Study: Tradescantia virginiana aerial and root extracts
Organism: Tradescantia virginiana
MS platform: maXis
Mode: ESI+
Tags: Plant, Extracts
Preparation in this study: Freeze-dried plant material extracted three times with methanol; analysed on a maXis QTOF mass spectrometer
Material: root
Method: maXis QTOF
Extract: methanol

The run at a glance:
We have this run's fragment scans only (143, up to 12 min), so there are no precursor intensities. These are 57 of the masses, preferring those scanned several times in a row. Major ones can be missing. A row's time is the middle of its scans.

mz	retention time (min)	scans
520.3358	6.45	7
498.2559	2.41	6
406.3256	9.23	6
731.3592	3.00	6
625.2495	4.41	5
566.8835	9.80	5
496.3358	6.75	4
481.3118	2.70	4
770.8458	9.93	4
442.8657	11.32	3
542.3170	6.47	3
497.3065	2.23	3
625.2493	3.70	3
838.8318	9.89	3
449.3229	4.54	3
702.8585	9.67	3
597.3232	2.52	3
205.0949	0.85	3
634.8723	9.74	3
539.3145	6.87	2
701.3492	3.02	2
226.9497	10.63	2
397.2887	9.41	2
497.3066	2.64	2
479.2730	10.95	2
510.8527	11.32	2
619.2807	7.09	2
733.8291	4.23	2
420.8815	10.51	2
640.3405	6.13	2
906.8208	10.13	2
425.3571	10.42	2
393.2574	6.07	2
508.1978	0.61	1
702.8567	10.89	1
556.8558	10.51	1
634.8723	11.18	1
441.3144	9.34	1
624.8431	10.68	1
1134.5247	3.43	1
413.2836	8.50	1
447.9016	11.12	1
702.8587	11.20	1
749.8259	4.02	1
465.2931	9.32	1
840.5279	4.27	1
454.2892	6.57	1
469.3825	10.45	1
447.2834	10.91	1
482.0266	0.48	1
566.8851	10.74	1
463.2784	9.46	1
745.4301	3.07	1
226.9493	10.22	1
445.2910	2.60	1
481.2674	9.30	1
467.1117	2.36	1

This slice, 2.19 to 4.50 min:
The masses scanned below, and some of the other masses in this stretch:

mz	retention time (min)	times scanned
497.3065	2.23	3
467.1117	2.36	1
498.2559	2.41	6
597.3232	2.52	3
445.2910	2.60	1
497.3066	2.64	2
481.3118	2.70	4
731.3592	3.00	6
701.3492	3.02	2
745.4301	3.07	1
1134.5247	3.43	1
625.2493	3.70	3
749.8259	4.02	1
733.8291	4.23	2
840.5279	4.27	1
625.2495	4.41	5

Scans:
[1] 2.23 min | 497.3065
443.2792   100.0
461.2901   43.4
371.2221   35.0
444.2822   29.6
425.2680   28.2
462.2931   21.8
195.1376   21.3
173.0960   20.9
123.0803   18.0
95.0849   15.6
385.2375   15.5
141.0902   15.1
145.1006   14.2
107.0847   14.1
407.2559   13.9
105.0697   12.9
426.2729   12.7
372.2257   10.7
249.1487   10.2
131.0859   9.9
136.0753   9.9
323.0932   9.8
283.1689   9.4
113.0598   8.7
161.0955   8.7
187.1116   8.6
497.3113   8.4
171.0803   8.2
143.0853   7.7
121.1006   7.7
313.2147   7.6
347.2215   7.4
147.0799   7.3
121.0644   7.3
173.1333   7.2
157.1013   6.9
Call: [M+H]+ of C27H44O8; a weak lead is CC(O)(CO)CCC(O)C(C)(O)C1CCC2(O)C3=C(CCC12C)C1(C)CC(O)C(O)CC1C(=O)C3 or something close to it.
Assigned peaks:
- 95.0849 C7H11+
- 105.0697 C8H9+
- 107.0847 C8H11+
- 113.0598 C6H9O2+
- 121.0644 C8H9O+
- 121.1006 C9H13+
- 123.0803 C8H11O+
- 131.0859 C10H11+
- 141.0902 C8H13O2+
- 143.0853 C11H11+
- 145.1006 C11H13+
- 147.0799 C10H11O+
- 157.1013 C12H13+
- 161.0955 C11H13O+
- 171.0803 C12H11O+
- 173.0960 C12H13O+
- 173.1333 C13H17+
- 187.1116 C13H15O+
- 195.1376 C12H19O2+
- 249.1487 C15H21O3+
- 347.2215 C21H31O4+
- 385.2375 C24H33O4+
- 425.2680 C27H37O4+
- 443.2792 C27H39O5+ (loss of 3 H2O)
- 461.2901 C27H41O6+ (loss of 2 H2O)
- 497.3113 precursor
Possible structures for C27H44O8 [M+H]+ (probability):
- CC(O)(CO)CCC(O)C(C)(O)C1CCC2(O)C3=C(CCC12C)C1(C)CC(O)C(O)CC1C(=O)C3: 11%
- other: 89%

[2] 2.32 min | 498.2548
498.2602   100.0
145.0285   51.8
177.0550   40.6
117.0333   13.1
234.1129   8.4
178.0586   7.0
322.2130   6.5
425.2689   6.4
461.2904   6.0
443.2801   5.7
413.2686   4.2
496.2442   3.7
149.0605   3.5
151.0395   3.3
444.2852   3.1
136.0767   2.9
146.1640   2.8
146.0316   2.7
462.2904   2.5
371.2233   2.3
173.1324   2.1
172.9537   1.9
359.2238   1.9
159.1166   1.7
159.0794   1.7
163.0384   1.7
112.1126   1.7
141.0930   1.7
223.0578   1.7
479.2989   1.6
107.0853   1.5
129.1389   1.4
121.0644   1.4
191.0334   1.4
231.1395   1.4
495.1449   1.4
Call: [M+H]+ of C27H35N3O6; a weak lead is Di-feruloyl-spermidine, COc1cc(C=CC(=O)NCCCCNCCCNC(=O)C=Cc2ccc(O)c(OC)c2)ccc1O or something close to it.
Assigned peaks:
- 117.0333 C8H5O+
- 136.0767 C8H10NO+
- 145.0285 C9H5O2+
- 149.0605 C9H9O2+
- 151.0395 C8H7O3+
- 173.1324 C13H17+
- 177.0550 C10H9O3+
- 234.1129 C13H16NO3+
- 322.2130 C17H28N3O3+
- 498.2602 precursor

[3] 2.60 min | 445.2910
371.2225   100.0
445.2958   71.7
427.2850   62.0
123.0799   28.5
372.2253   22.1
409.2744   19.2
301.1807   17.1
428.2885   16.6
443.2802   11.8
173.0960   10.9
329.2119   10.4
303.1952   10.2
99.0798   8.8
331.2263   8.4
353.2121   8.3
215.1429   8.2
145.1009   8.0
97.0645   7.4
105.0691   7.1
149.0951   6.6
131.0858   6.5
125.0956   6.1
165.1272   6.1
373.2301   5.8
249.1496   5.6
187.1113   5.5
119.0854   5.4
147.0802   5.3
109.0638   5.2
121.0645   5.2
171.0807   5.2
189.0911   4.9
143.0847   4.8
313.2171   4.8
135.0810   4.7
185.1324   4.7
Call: The ion is C27H41O5+.
Assigned peaks:
- 97.0645 C6H9O+
- 99.0798 C6H11O+
- 105.0691 C8H9+
- 119.0854 C9H11+
- 121.0645 C8H9O+
- 123.0799 C8H11O+
- 125.0956 C8H13O+
- 131.0858 C10H11+
- 135.0810 C9H11O+
- 143.0847 C11H11+
- 145.1009 C11H13+
- 147.0802 C10H11O+
- 149.0951 C10H13O+
- 165.1272 C11H17O+
- 171.0807 C12H11O+
- 173.0960 C12H13O+
- 185.1324 C14H17+
- 187.1113 C13H15O+
- 189.0911 C12H13O2+
- 215.1429 C15H19O+
- 301.1807 C19H25O3+
- 303.1952 C19H27O3+
- 313.2171 C21H29O2+
- 329.2119 C21H29O3+
- 331.2263 C21H31O3+
- 371.2225 C23H31O4+ (loss of C4H10O)
- 409.2744 C27H37O3+ (loss of 2 H2O)
- 427.2850 C27H39O4+ (loss of H2O)
- 445.2958 precursor
Possible structures for C27H44O7 [M+H-2H2O]+ (probability):
- Ecdysterone, CC(C)(O)CCC(O)C(C)(O)C1CCC2(O)C3=CC(=O)C4CC(O)C(O)CC4(C)C3CCC12C: 14%
- other: 86%

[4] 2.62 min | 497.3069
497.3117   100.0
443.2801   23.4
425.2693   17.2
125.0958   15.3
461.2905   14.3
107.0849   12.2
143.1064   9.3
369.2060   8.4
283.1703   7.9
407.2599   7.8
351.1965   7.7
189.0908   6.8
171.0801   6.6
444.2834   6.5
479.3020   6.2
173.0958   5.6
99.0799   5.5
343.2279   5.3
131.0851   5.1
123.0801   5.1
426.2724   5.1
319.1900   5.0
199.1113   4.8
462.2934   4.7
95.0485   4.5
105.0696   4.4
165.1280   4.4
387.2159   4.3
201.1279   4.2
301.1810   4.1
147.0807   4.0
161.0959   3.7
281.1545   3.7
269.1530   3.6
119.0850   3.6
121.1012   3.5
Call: Ion formula probably C27H45O8+. Class: Steroids and steroid derivatives.
Assigned peaks:
- 95.0485 C6H7O+
- 99.0799 C6H11O+
- 105.0696 C8H9+
- 107.0849 C8H11+
- 119.0850 C9H11+
- 121.1012 C9H13+
- 123.0801 C8H11O+
- 125.0958 C8H13O+
- 131.0851 C10H11+
- 143.1064 C8H15O2+
- 147.0807 C10H11O+
- 161.0959 C11H13O+
- 165.1280 C11H17O+
- 171.0801 C12H11O+
- 173.0958 C12H13O+
- 189.0908 C12H13O2+
- 199.1113 C14H15O+
- 201.1279 C14H17O+
- 269.1530 C18H21O2+
- 319.1900 C19H27O4+
- 425.2693 C27H37O4+
- 443.2801 C27H39O5+ (loss of 3 H2O)
- 461.2905 C27H41O6+ (loss of 2 H2O)
- 497.3117 precursor
Possible structures for C27H44O8 [M+H]+ (probability):
- Turkesterone, CC(C)(O)CCC(O)C(C)(O)C1CCC2(O)C3=CC(=O)C4CC(O)C(O)CC4(C)C3C(O)CC12C: 16%
- CC(O)(CO)CCC(O)C(C)(O)C1CCC2(O)C3=C(CCC12C)C1(C)CC(O)C(O)CC1C(=O)C3: 5%
- CC(C)(O)CCC(O)C(C)(O)C1CCC2(O)C3=CC(=O)C4(O)CC(O)C(O)CC4(C)C3CCC12C: 4%
- Malacosterone, CC(C)(O)CCC(O)C(C)(O)C1C(O)CC2(O)C3=CC(=O)C4CC(O)C(O)CC4(C)C3CCC12C: 3%
- other: 72%

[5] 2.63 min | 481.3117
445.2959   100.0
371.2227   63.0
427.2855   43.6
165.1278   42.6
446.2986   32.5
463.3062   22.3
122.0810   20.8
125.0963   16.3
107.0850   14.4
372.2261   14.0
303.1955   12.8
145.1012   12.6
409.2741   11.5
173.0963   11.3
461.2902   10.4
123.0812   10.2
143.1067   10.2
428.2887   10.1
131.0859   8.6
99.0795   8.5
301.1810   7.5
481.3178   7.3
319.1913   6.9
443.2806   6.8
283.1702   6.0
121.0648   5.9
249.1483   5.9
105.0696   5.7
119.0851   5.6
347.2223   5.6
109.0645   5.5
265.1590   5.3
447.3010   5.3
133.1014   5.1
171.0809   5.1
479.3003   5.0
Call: [M+H]+ of C27H44O7, probably Ecdysterone, CC(C)(O)CCC(O)C(C)(O)C1CCC2(O)C3=CC(=O)C4CC(O)C(O)CC4(C)C3CCC12C.
Assigned peaks:
- 99.0795 C6H11O+
- 105.0696 C8H9+
- 107.0850 C8H11+
- 109.0645 C7H9O+
- 119.0851 C9H11+
- 121.0648 C8H9O+
- 123.0812 C8H11O+
- 125.0963 C8H13O+
- 131.0859 C10H11+
- 133.1014 C10H13+
- 143.1067 C8H15O2+
- 145.1012 C11H13+
- 165.1278 C11H17O+
- 171.0809 C12H11O+
- 173.0963 C12H13O+
- 249.1483 C15H21O3+
- 303.1955 C19H27O3+
- 319.1913 C19H27O4+ (piece *C1CCC2(O)C3=CC(=O)C4CC(O)C(O)CC4(C)C3CCC12C)
- 347.2223 C21H31O4+
- 409.2741 C27H37O3+
- 427.2855 C27H39O4+ (loss of 3 H2O)
- 445.2959 C27H41O5+ (loss of 2 H2O)
- 463.3062 C27H43O6+ (loss of H2O)
- 481.3178 precursor
Possible structures for C27H44O7 [M+H]+ (probability):
- Ecdysterone, CC(C)(O)CCC(O)C(C)(O)C1CCC2(O)C3=CC(=O)C4CC(O)C(O)CC4(C)C3CCC12C: 73%
- CC(C)(O)CCC(O)C(C)(O)C1CCC(=O)C23CC(=O)C4CC(O)C(O)CC4(C)C2CCC13C: 3%
- other: 24%

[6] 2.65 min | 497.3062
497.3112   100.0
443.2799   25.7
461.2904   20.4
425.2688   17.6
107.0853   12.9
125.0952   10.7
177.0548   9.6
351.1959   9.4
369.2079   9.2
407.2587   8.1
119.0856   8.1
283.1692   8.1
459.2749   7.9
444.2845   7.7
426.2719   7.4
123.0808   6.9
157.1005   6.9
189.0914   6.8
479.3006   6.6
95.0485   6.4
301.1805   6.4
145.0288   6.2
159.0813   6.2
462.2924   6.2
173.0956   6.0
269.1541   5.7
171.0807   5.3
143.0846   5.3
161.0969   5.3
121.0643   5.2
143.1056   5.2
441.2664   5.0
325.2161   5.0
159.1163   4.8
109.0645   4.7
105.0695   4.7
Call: Ion formula probably C27H45O8+.
Assigned peaks:
- 95.0485 C6H7O+
- 105.0695 C8H9+
- 107.0853 C8H11+
- 109.0645 C7H9O+
- 119.0856 C9H11+
- 121.0643 C8H9O+
- 123.0808 C8H11O+
- 125.0952 C8H13O+
- 143.0846 C11H11+
- 145.0288 C9H5O2+
- 157.1005 C12H13+
- 159.0813 C11H11O+
- 159.1163 C12H15+
- 161.0969 C11H13O+
- 171.0807 C12H11O+
- 173.0956 C12H13O+
- 177.0548 C10H9O3+
- 189.0914 C12H13O2+
- 269.1541 C18H21O2+
- 407.2587 C27H35O3+
- 425.2688 C27H37O4+
- 443.2799 C27H39O5+ (loss of 3 H2O)
- 461.2904 C27H41O6+ (loss of 2 H2O)
- 479.3006 C27H43O7+ (loss of H2O)
- 497.3112 precursor
Possible structures for C27H44O8 [M+H]+ (probability):
- Turkesterone, CC(C)(O)CCC(O)C(C)(O)C1CCC2(O)C3=CC(=O)C4CC(O)C(O)CC4(C)C3C(O)CC12C: 16%
- CC(O)(CO)CCC(O)C(C)(O)C1CCC2(O)C3=C(CCC12C)C1(C)CC(O)C(O)CC1C(=O)C3: 5%
- CC(C)(O)CCC(O)C(C)(O)C1CCC2(O)C3=CC(=O)C4(O)CC(O)C(O)CC4(C)C3CCC12C: 4%
- Malacosterone, CC(C)(O)CCC(O)C(C)(O)C1C(O)CC2(O)C3=CC(=O)C4CC(O)C(O)CC4(C)C3CCC12C: 3%
- other: 72%

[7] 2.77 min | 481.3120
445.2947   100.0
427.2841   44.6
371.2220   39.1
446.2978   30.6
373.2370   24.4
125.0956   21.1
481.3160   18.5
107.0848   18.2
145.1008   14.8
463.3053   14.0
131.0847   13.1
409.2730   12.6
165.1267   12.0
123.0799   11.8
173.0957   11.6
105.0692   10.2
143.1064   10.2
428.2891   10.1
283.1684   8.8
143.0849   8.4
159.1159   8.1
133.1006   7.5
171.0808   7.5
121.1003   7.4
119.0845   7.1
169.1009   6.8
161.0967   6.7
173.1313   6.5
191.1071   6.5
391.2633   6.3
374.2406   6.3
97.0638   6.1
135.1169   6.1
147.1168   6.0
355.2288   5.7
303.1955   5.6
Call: [M+H]+ of C27H44O7, probably Ecdysterone, CC(C)(O)CCC(O)C(C)(O)C1CCC2(O)C3=CC(=O)C4CC(O)C(O)CC4(C)C3CCC12C. Class: Steroids and steroid derivatives. A better scan would help confirm this.
Assigned peaks:
- 97.0638 C6H9O+
- 105.0692 C8H9+
- 107.0848 C8H11+
- 121.1003 C9H13+
- 123.0799 C8H11O+
- 125.0956 C8H13O+
- 131.0847 C10H11+
- 133.1006 C10H13+
- 135.1169 C10H15+
- 143.0849 C11H11+
- 143.1064 C8H15O2+
- 145.1008 C11H13+
- 147.1168 C11H15+
- 159.1159 C12H15+
- 161.0967 C11H13O+
- 165.1267 C11H17O+
- 169.1009 C13H13+
- 171.0808 C12H11O+
- 173.0957 C12H13O+
- 191.1071 C12H15O2+
- 303.1955 C19H27O3+
- 391.2633 C27H35O2+
- 409.2730 C27H37O3+
- 427.2841 C27H39O4+ (loss of 3 H2O)
- 445.2947 C27H41O5+ (loss of 2 H2O)
- 463.3053 C27H43O6+ (loss of H2O)
- 481.3160 precursor
Possible structures for C27H44O7 [M+H]+ (probability):
- Ecdysterone, CC(C)(O)CCC(O)C(C)(O)C1CCC2(O)C3=CC(=O)C4CC(O)C(O)CC4(C)C3CCC12C: 72%
- CC(C)(O)CCC(O)C(C)(O)C1CCC(=O)C23CC(=O)C4CC(O)C(O)CC4(C)C2CCC13C: 3%
- other: 25%

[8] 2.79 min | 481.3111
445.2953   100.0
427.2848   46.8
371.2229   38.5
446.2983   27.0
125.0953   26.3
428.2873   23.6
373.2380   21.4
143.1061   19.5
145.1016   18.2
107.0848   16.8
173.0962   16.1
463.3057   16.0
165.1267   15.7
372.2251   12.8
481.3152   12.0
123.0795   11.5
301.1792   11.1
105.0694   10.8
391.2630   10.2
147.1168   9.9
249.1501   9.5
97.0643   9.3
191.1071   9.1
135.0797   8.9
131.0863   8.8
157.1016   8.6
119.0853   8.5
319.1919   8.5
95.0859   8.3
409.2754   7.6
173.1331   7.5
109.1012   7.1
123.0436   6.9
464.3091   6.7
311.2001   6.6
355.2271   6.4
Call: [M+H]+ of C27H44O7, probably Ecdysterone, CC(C)(O)CCC(O)C(C)(O)C1CCC2(O)C3=CC(=O)C4CC(O)C(O)CC4(C)C3CCC12C. A better scan would help confirm this.
Assigned peaks:
- 95.0859 C7H11+
- 97.0643 C6H9O+
- 105.0694 C8H9+
- 107.0848 C8H11+
- 109.1012 C8H13+
- 119.0853 C9H11+
- 123.0436 C7H7O2+
- 123.0795 C8H11O+
- 125.0953 C8H13O+
- 131.0863 C10H11+
- 135.0797 C9H11O+
- 143.1061 C8H15O2+
- 145.1016 C11H13+
- 147.1168 C11H15+
- 157.1016 C12H13+
- 165.1267 C11H17O+
- 173.0962 C12H13O+
- 173.1331 C13H17+
- 191.1071 C12H15O2+
- 391.2630 C27H35O2+
- 427.2848 C27H39O4+ (loss of 3 H2O)
- 445.2953 C27H41O5+ (loss of 2 H2O)
- 463.3057 C27H43O6+ (loss of H2O)
- 481.3152 precursor
Possible structures for C27H44O7 [M+H]+ (probability):
- Ecdysterone, CC(C)(O)CCC(O)C(C)(O)C1CCC2(O)C3=CC(=O)C4CC(O)C(O)CC4(C)C3CCC12C: 72%
- CC(C)(O)CCC(O)C(C)(O)C1CCC(=O)C23CC(=O)C4CC(O)C(O)CC4(C)C2CCC13C: 3%
- other: 25%

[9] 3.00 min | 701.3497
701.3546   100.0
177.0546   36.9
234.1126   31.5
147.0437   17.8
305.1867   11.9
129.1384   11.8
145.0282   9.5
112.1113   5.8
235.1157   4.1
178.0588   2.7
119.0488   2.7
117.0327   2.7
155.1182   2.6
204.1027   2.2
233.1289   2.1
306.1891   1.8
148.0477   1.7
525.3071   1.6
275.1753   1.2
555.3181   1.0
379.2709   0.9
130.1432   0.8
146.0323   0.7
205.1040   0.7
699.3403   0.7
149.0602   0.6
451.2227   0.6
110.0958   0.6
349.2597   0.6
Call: Tentatively COc1cc(C=CC(=O)NCCCNCCCCN(CCCNC(=O)C=Cc2ccc(O)c(OC)c2)C(=O)C=Cc2ccc(O)cc2)ccc1O (C39H48N4O8, [M+H]+). Class: Cinnamic acids and derivatives.
Assigned peaks:
- 112.1113 C7H14N+
- 117.0327 C8H5O+
- 119.0488 C8H7O+
- 129.1384 C7H17N2+
- 145.0282 C9H5O2+
- 147.0437 C9H7O2+
- 155.1182 C8H15N2O+
- 177.0546 C10H9O3+
- 204.1027 C12H14NO2+
- 233.1289 C13H17N2O2+
- 234.1126 C13H16NO3+
- 305.1867 C17H25N2O3+
- 525.3071 C29H41N4O5+
- 701.3546 precursor
Possible structures for C39H48N4O8 [M+H]+ (probability):
- COc1cc(C=CC(=O)NCCCNCCCCN(CCCNC(=O)C=Cc2ccc(O)c(OC)c2)C(=O)C=Cc2ccc(O)cc2)ccc1O: 56%
- other: 44%

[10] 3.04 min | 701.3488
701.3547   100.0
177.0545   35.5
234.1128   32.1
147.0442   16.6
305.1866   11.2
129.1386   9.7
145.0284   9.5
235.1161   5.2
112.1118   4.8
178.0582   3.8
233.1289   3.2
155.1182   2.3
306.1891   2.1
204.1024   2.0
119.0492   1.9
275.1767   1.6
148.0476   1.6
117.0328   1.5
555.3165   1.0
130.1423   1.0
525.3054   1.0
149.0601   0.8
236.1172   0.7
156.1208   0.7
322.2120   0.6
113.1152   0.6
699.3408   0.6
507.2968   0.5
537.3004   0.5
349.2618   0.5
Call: Tentatively COc1cc(C=CC(=O)NCCCNCCCCN(CCCNC(=O)C=Cc2ccc(O)c(OC)c2)C(=O)C=Cc2ccc(O)cc2)ccc1O (C39H48N4O8, [M+H]+). Class: Cinnamic acids and derivatives.
Assigned peaks:
- 112.1118 C7H14N+
- 117.0328 C8H5O+
- 119.0492 C8H7O+
- 129.1386 C7H17N2+
- 145.0284 C9H5O2+
- 147.0442 C9H7O2+
- 155.1182 C8H15N2O+
- 177.0545 C10H9O3+
- 204.1024 C12H14NO2+
- 233.1289 C13H17N2O2+
- 234.1128 C13H16NO3+
- 305.1866 C17H25N2O3+
- 701.3547 precursor
Possible structures for C39H48N4O8 [M+H]+ (probability):
- COc1cc(C=CC(=O)NCCCNCCCCN(CCCNC(=O)C=Cc2ccc(O)c(OC)c2)C(=O)C=Cc2ccc(O)cc2)ccc1O: 56%
- other: 44%

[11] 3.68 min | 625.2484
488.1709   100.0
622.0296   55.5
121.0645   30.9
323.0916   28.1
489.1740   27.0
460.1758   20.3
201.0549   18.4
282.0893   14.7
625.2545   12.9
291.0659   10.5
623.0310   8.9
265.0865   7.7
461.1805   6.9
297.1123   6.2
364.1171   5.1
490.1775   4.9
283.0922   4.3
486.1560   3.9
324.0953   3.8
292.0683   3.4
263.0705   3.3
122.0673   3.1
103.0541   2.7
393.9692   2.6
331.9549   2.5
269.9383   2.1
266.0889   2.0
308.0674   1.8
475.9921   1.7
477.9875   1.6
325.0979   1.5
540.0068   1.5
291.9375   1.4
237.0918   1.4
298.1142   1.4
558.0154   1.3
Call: Likely formula C36H36N2O8 ([M+H]+, ion C36H37N2O8+).
Assigned peaks:
- 121.0645 C8H9O+
- 201.0549 C12H9O3+
- 265.0865 C17H13O3+
- 282.0893 C17H14O4+•
- 291.0659 C18H11O4+
- 297.1123 C18H17O4+
- 323.0916 C19H15O5+
- 364.1171 C21H18NO5+
- 460.1758 C27H26NO6+
- 488.1709 C28H26NO7+
- 625.2545 precursor
Possible structures for C36H36N2O8 [M+H]+ (probability):
- Cannabisin D, COc1cc(C2c3cc(O)c(OC)cc3C=C(C(=O)NCCc3ccc(O)cc3)C2C(=O)NCCc2ccc(O)cc2)ccc1O: 13%
- Grossamide or its isomer, COc1cc(C2Oc3c(OC)cc(C=CC(=O)NCCc4ccc(O)cc4)cc3C2C(=O)NCCc2ccc(O)cc2)ccc1O: 8%
- COc1cc(C2c3cc(O)c(OC)cc3C(=CC(=O)NCCc3ccc(O)cc3)C2C(=O)NCCc2ccc(O)cc2)ccc1O: 5%
- COc1cc(C=C(Oc2ccc(C=CC(=O)NCCc3ccc(O)cc3)cc2OC)C(=O)NCCc2ccc(O)cc2)ccc1O: 3%
- other: 71%

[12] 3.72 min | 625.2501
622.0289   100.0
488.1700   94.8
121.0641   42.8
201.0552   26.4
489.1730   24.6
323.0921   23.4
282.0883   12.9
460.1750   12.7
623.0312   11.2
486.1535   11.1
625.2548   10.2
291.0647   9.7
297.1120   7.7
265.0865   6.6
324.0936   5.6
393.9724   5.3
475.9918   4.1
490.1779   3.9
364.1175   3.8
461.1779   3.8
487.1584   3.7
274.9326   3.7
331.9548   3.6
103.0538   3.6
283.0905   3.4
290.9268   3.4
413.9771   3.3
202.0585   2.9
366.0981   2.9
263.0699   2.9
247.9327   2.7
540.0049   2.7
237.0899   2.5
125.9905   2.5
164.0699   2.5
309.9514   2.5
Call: Likely formula C36H36N2O8 ([M+H]+, ion C36H37N2O8+).
Assigned peaks:
- 121.0641 C8H9O+
- 201.0552 C12H9O3+
- 265.0865 C17H13O3+
- 282.0883 C17H14O4+•
- 291.0647 C18H11O4+
- 297.1120 C18H17O4+
- 323.0921 C19H15O5+
- 460.1750 C27H26NO6+
- 486.1535 C28H24NO7+
- 488.1700 C28H26NO7+
- 625.2548 precursor
Possible structures for C36H36N2O8 [M+H]+ (probability):
- Cannabisin D, COc1cc(C2c3cc(O)c(OC)cc3C=C(C(=O)NCCc3ccc(O)cc3)C2C(=O)NCCc2ccc(O)cc2)ccc1O: 14%
- Grossamide or its isomer, COc1cc(C2Oc3c(OC)cc(C=CC(=O)NCCc4ccc(O)cc4)cc3C2C(=O)NCCc2ccc(O)cc2)ccc1O: 8%
- COc1cc(C2c3cc(O)c(OC)cc3C(=CC(=O)NCCc3ccc(O)cc3)C2C(=O)NCCc2ccc(O)cc2)ccc1O: 5%
- COc1cc(C=C(Oc2ccc(C=CC(=O)NCCc3ccc(O)cc3)cc2OC)C(=O)NCCc2ccc(O)cc2)ccc1O: 3%
- other: 70%

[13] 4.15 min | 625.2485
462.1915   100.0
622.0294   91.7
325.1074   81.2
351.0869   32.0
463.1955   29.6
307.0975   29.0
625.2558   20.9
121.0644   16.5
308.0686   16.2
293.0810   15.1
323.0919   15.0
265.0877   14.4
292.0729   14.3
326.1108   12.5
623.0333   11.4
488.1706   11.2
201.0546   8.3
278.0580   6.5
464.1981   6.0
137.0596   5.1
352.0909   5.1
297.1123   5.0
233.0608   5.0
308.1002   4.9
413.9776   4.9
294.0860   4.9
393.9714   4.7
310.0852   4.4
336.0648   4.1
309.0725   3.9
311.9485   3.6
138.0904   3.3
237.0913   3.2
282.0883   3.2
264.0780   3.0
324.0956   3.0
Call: Tentatively Grossamide or its isomer, COc1cc(C2Oc3c(OC)cc(C=CC(=O)NCCc4ccc(O)cc4)cc3C2C(=O)NCCc2ccc(O)cc2)ccc1O (C36H36N2O8, [M+H]+). A better scan would help confirm this.
Assigned peaks:
- 121.0644 C8H9O+
- 137.0596 C8H9O2+
- 201.0546 C12H9O3+
- 265.0877 C20H11N+•
- 292.0729 C18H12O4+•
- 293.0810 C18H13O4+
- 297.1123 C18H17O4+
- 307.0975 C19H15O4+
- 308.0686 C18H12O5+•
- 323.0919 C19H15O5+
- 325.1074 C19H17O5+
- 351.0869 C20H15O6+
- 462.1915 C27H28NO6+
- 488.1706 C28H26NO7+
- 625.2558 precursor
Possible structures for C36H36N2O8 [M+H]+ (probability):
- Grossamide or its isomer, COc1cc(C2Oc3c(OC)cc(C=CC(=O)NCCc4ccc(O)cc4)cc3C2C(=O)NCCc2ccc(O)cc2)ccc1O: 52%
- Cannabisin D, COc1cc(C2c3cc(O)c(OC)cc3C=C(C(=O)NCCc3ccc(O)cc3)C2C(=O)NCCc2ccc(O)cc2)ccc1O: 3%
- COc1cc(C=C(Oc2ccc(C=CC(=O)NCCc3ccc(O)cc3)cc2OC)C(=O)NCCc2ccc(O)cc2)ccc1O: 3%
- COc1cc(C=C(C(=O)NCCc2ccc(O)cc2)C(=Cc2ccc(O)c(OC)c2)C(=O)NCCc2ccc(O)cc2)ccc1O: 3%
- other: 39%

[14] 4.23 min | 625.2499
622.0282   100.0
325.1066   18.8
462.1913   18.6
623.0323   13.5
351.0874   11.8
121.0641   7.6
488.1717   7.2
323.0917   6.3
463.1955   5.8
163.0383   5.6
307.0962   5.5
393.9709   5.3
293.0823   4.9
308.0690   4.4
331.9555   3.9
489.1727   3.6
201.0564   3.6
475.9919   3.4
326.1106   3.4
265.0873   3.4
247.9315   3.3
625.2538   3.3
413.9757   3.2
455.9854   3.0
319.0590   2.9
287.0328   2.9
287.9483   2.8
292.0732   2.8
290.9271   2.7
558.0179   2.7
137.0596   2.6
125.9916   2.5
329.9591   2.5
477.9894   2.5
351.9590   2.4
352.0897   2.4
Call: The ion is C36H37N2O8+. Much of the strong signal is not assigned to this ion.

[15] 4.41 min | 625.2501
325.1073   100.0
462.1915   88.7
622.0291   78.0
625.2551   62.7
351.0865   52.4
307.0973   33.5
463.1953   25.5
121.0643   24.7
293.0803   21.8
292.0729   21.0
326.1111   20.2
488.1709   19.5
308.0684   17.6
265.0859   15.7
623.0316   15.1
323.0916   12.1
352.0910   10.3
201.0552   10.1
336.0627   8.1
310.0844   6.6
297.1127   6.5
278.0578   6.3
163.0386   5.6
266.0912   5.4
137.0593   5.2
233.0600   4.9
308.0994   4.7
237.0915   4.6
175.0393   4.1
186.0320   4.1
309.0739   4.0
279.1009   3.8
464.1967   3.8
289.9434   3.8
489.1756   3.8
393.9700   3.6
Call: Tentatively Grossamide or its isomer, COc1cc(C2Oc3c(OC)cc(C=CC(=O)NCCc4ccc(O)cc4)cc3C2C(=O)NCCc2ccc(O)cc2)ccc1O (C36H36N2O8, [M+H]+). A better scan would help confirm this.
Assigned peaks:
- 121.0643 C8H9O+
- 137.0593 C8H9O2+
- 163.0386 C9H7O3+
- 175.0393 C10H7O3+
- 201.0552 C12H9O3+
- 233.0600 C16H9O2+
- 237.0915 C16H13O2+
- 265.0859 C17H13O3+
- 292.0729 C18H12O4+•
- 293.0803 C18H13O4+
- 297.1127 C18H17O4+
- 307.0973 C19H15O4+
- 308.0684 C18H12O5+•
- 323.0916 C19H15O5+
- 325.1073 C19H17O5+
- 351.0865 C20H15O6+
- 462.1915 C27H28NO6+
- 488.1709 C28H26NO7+
- 625.2551 precursor
Possible structures for C36H36N2O8 [M+H]+ (probability):
- Grossamide or its isomer, COc1cc(C2Oc3c(OC)cc(C=CC(=O)NCCc4ccc(O)cc4)cc3C2C(=O)NCCc2ccc(O)cc2)ccc1O: 51%
- Cannabisin D, COc1cc(C2c3cc(O)c(OC)cc3C=C(C(=O)NCCc3ccc(O)cc3)C2C(=O)NCCc2ccc(O)cc2)ccc1O: 3%
- COc1cc(C=C(Oc2ccc(C=CC(=O)NCCc3ccc(O)cc3)cc2OC)C(=O)NCCc2ccc(O)cc2)ccc1O: 3%
- COc1cc(C=C(C(=O)NCCc2ccc(O)cc2)C(=Cc2ccc(O)c(OC)c2)C(=O)NCCc2ccc(O)cc2)ccc1O: 3%
- other: 40%

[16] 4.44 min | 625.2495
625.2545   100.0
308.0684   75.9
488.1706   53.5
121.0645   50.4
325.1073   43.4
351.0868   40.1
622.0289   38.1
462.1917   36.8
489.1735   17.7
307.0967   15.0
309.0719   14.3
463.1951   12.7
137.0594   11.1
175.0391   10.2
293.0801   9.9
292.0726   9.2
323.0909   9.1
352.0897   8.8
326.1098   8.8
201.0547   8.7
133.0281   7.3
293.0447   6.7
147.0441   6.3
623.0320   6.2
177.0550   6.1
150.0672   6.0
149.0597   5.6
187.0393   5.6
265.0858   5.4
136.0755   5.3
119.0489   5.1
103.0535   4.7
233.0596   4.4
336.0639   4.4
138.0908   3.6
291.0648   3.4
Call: Likely Grossamide or its isomer, COc1cc(C2Oc3c(OC)cc(C=CC(=O)NCCc4ccc(O)cc4)cc3C2C(=O)NCCc2ccc(O)cc2)ccc1O or a close isomer (C36H36N2O8, [M+H]+).
Assigned peaks:
- 103.0535 C8H7+
- 119.0489 C8H7O+
- 121.0645 C8H9O+
- 133.0281 C8H5O2+
- 136.0755 C8H10NO+
- 137.0594 C8H9O2+
- 138.0908 C8H12NO+
- 147.0441 C9H7O2+
- 149.0597 C9H9O2+
- 175.0391 C10H7O3+
- 177.0550 C10H9O3+
- 187.0393 C11H7O3+
- 201.0547 C12H9O3+
- 233.0596 C16H9O2+
- 265.0858 C17H13O3+
- 291.0648 C18H11O4+
- 292.0726 C18H12O4+•
- 293.0447 C17H9O5+
- 293.0801 C18H13O4+
- 307.0967 C19H15O4+
- 308.0684 C18H12O5+•
- 323.0909 C19H15O5+
- 325.1073 C19H17O5+
- 351.0868 C20H15O6+
- 462.1917 C27H28NO6+
- 488.1706 C28H26NO7+
- 625.2545 precursor
Possible structures for C36H36N2O8 [M+H]+ (probability):
- Grossamide or its isomer, COc1cc(C2Oc3c(OC)cc(C=CC(=O)NCCc4ccc(O)cc4)cc3C2C(=O)NCCc2ccc(O)cc2)ccc1O: 27%
- COc1ccc(C=C(Oc2ccc(C=CC(=O)NCCc3ccc(O)cc3)cc2OC)C(=O)NCCc2ccc(O)cc2)cc1O: 10%
- COc1cc(C=C(Oc2ccc(C=CC(=O)NCCc3ccc(O)cc3)cc2OC)C(=O)NCCc2ccc(O)cc2)ccc1O: 8%
- other: 55%

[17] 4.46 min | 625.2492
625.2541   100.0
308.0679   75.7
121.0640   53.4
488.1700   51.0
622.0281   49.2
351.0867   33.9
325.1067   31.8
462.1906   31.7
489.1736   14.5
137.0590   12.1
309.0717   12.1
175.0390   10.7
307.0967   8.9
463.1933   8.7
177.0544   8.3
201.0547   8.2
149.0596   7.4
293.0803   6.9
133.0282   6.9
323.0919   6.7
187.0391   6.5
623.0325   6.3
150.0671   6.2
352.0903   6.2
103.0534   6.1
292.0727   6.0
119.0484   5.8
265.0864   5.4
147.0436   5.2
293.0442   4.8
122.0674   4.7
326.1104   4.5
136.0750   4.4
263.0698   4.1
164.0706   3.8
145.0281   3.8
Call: Likely Grossamide or its isomer, COc1cc(C2Oc3c(OC)cc(C=CC(=O)NCCc4ccc(O)cc4)cc3C2C(=O)NCCc2ccc(O)cc2)ccc1O or a close isomer (C36H36N2O8, [M+H]+).
Assigned peaks:
- 103.0534 C8H7+
- 119.0484 C8H7O+
- 121.0640 C8H9O+
- 133.0282 C8H5O2+
- 136.0750 C8H10NO+
- 137.0590 C8H9O2+
- 145.0281 C9H5O2+
- 147.0436 C9H7O2+
- 149.0596 C9H9O2+
- 164.0706 C9H10NO2+
- 175.0390 C10H7O3+
- 177.0544 C10H9O3+
- 187.0391 C11H7O3+
- 201.0547 C12H9O3+
- 263.0698 C17H11O3+
- 265.0864 C17H13O3+
- 293.0442 C17H9O5+
- 293.0803 C18H13O4+
- 307.0967 C19H15O4+
- 308.0679 C18H12O5+•
- 323.0919 C19H15O5+
- 325.1067 C19H17O5+
- 351.0867 C20H15O6+
- 462.1906 C27H28NO6+
- 488.1700 C28H26NO7+
- 625.2541 precursor
Possible structures for C36H36N2O8 [M+H]+ (probability):
- Grossamide or its isomer, COc1cc(C2Oc3c(OC)cc(C=CC(=O)NCCc4ccc(O)cc4)cc3C2C(=O)NCCc2ccc(O)cc2)ccc1O: 27%
- COc1ccc(C=C(Oc2ccc(C=CC(=O)NCCc3ccc(O)cc3)cc2OC)C(=O)NCCc2ccc(O)cc2)cc1O: 10%
- COc1cc(C=C(Oc2ccc(C=CC(=O)NCCc3ccc(O)cc3)cc2OC)C(=O)NCCc2ccc(O)cc2)ccc1O: 8%
- other: 55%

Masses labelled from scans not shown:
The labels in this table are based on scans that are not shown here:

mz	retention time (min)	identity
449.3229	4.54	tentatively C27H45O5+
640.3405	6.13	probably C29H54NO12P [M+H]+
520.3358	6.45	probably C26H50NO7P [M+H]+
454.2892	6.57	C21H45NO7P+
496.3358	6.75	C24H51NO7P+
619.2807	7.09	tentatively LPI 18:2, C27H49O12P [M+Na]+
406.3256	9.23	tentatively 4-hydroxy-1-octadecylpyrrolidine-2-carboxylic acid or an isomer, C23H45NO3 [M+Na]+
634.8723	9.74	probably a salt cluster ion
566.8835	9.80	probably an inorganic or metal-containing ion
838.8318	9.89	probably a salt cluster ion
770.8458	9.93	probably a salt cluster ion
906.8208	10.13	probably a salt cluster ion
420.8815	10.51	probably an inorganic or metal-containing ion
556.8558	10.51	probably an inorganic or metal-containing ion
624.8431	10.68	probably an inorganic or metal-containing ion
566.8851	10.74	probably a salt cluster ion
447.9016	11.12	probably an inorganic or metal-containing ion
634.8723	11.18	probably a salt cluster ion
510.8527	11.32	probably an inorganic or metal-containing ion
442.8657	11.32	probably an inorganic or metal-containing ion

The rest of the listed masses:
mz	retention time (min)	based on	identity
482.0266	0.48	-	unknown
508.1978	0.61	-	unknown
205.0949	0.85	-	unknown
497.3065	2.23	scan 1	tentatively CC(O)(CO)CCC(O)C(C)(O)C1CCC2(O)C3=C(CCC12C)C1(C)CC(O)C(O)CC1C(=O)C3 or an isomer, C27H44O8 [M+H]+
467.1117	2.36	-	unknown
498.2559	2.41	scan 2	tentatively Di-feruloyl-spermidine or an isomer, C27H35N3O6 [M+H]+
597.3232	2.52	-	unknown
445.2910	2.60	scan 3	C27H41O5+
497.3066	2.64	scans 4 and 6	tentatively C27H45O8+
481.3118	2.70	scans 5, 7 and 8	likely Ecdysterone, C27H44O7 [M+H]+
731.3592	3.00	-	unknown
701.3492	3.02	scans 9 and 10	tentatively COc1cc(C=CC(=O)NCCCNCCCCN(CCCNC(=O)C=Cc2ccc(O)c(OC)c2)C(=O)C=Cc2ccc(O)cc2)ccc1O, C39H48N4O8 [M+H]+
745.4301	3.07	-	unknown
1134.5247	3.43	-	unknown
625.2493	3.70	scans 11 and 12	probably C36H36N2O8 [M+H]+
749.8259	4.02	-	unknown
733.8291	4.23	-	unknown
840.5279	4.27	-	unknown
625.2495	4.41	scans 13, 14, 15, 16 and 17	likely Grossamide or its isomer, C36H36N2O8 [M+H]+
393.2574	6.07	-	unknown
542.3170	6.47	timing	probably [M+Na]+ of the molecule that gives 520.3358 (C26H50NO7P)
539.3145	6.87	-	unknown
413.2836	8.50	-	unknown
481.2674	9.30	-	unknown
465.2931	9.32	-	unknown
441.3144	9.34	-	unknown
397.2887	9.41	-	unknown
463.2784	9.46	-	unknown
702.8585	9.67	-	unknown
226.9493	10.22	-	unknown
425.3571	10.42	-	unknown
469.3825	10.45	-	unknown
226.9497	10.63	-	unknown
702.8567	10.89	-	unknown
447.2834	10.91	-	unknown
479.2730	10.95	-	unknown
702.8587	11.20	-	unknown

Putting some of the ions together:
- At 6.45 min, 2 masses probably come from one molecule, C26H50NO7P: 520.3358 [M+H]+ and 542.3170 [M+Na]+.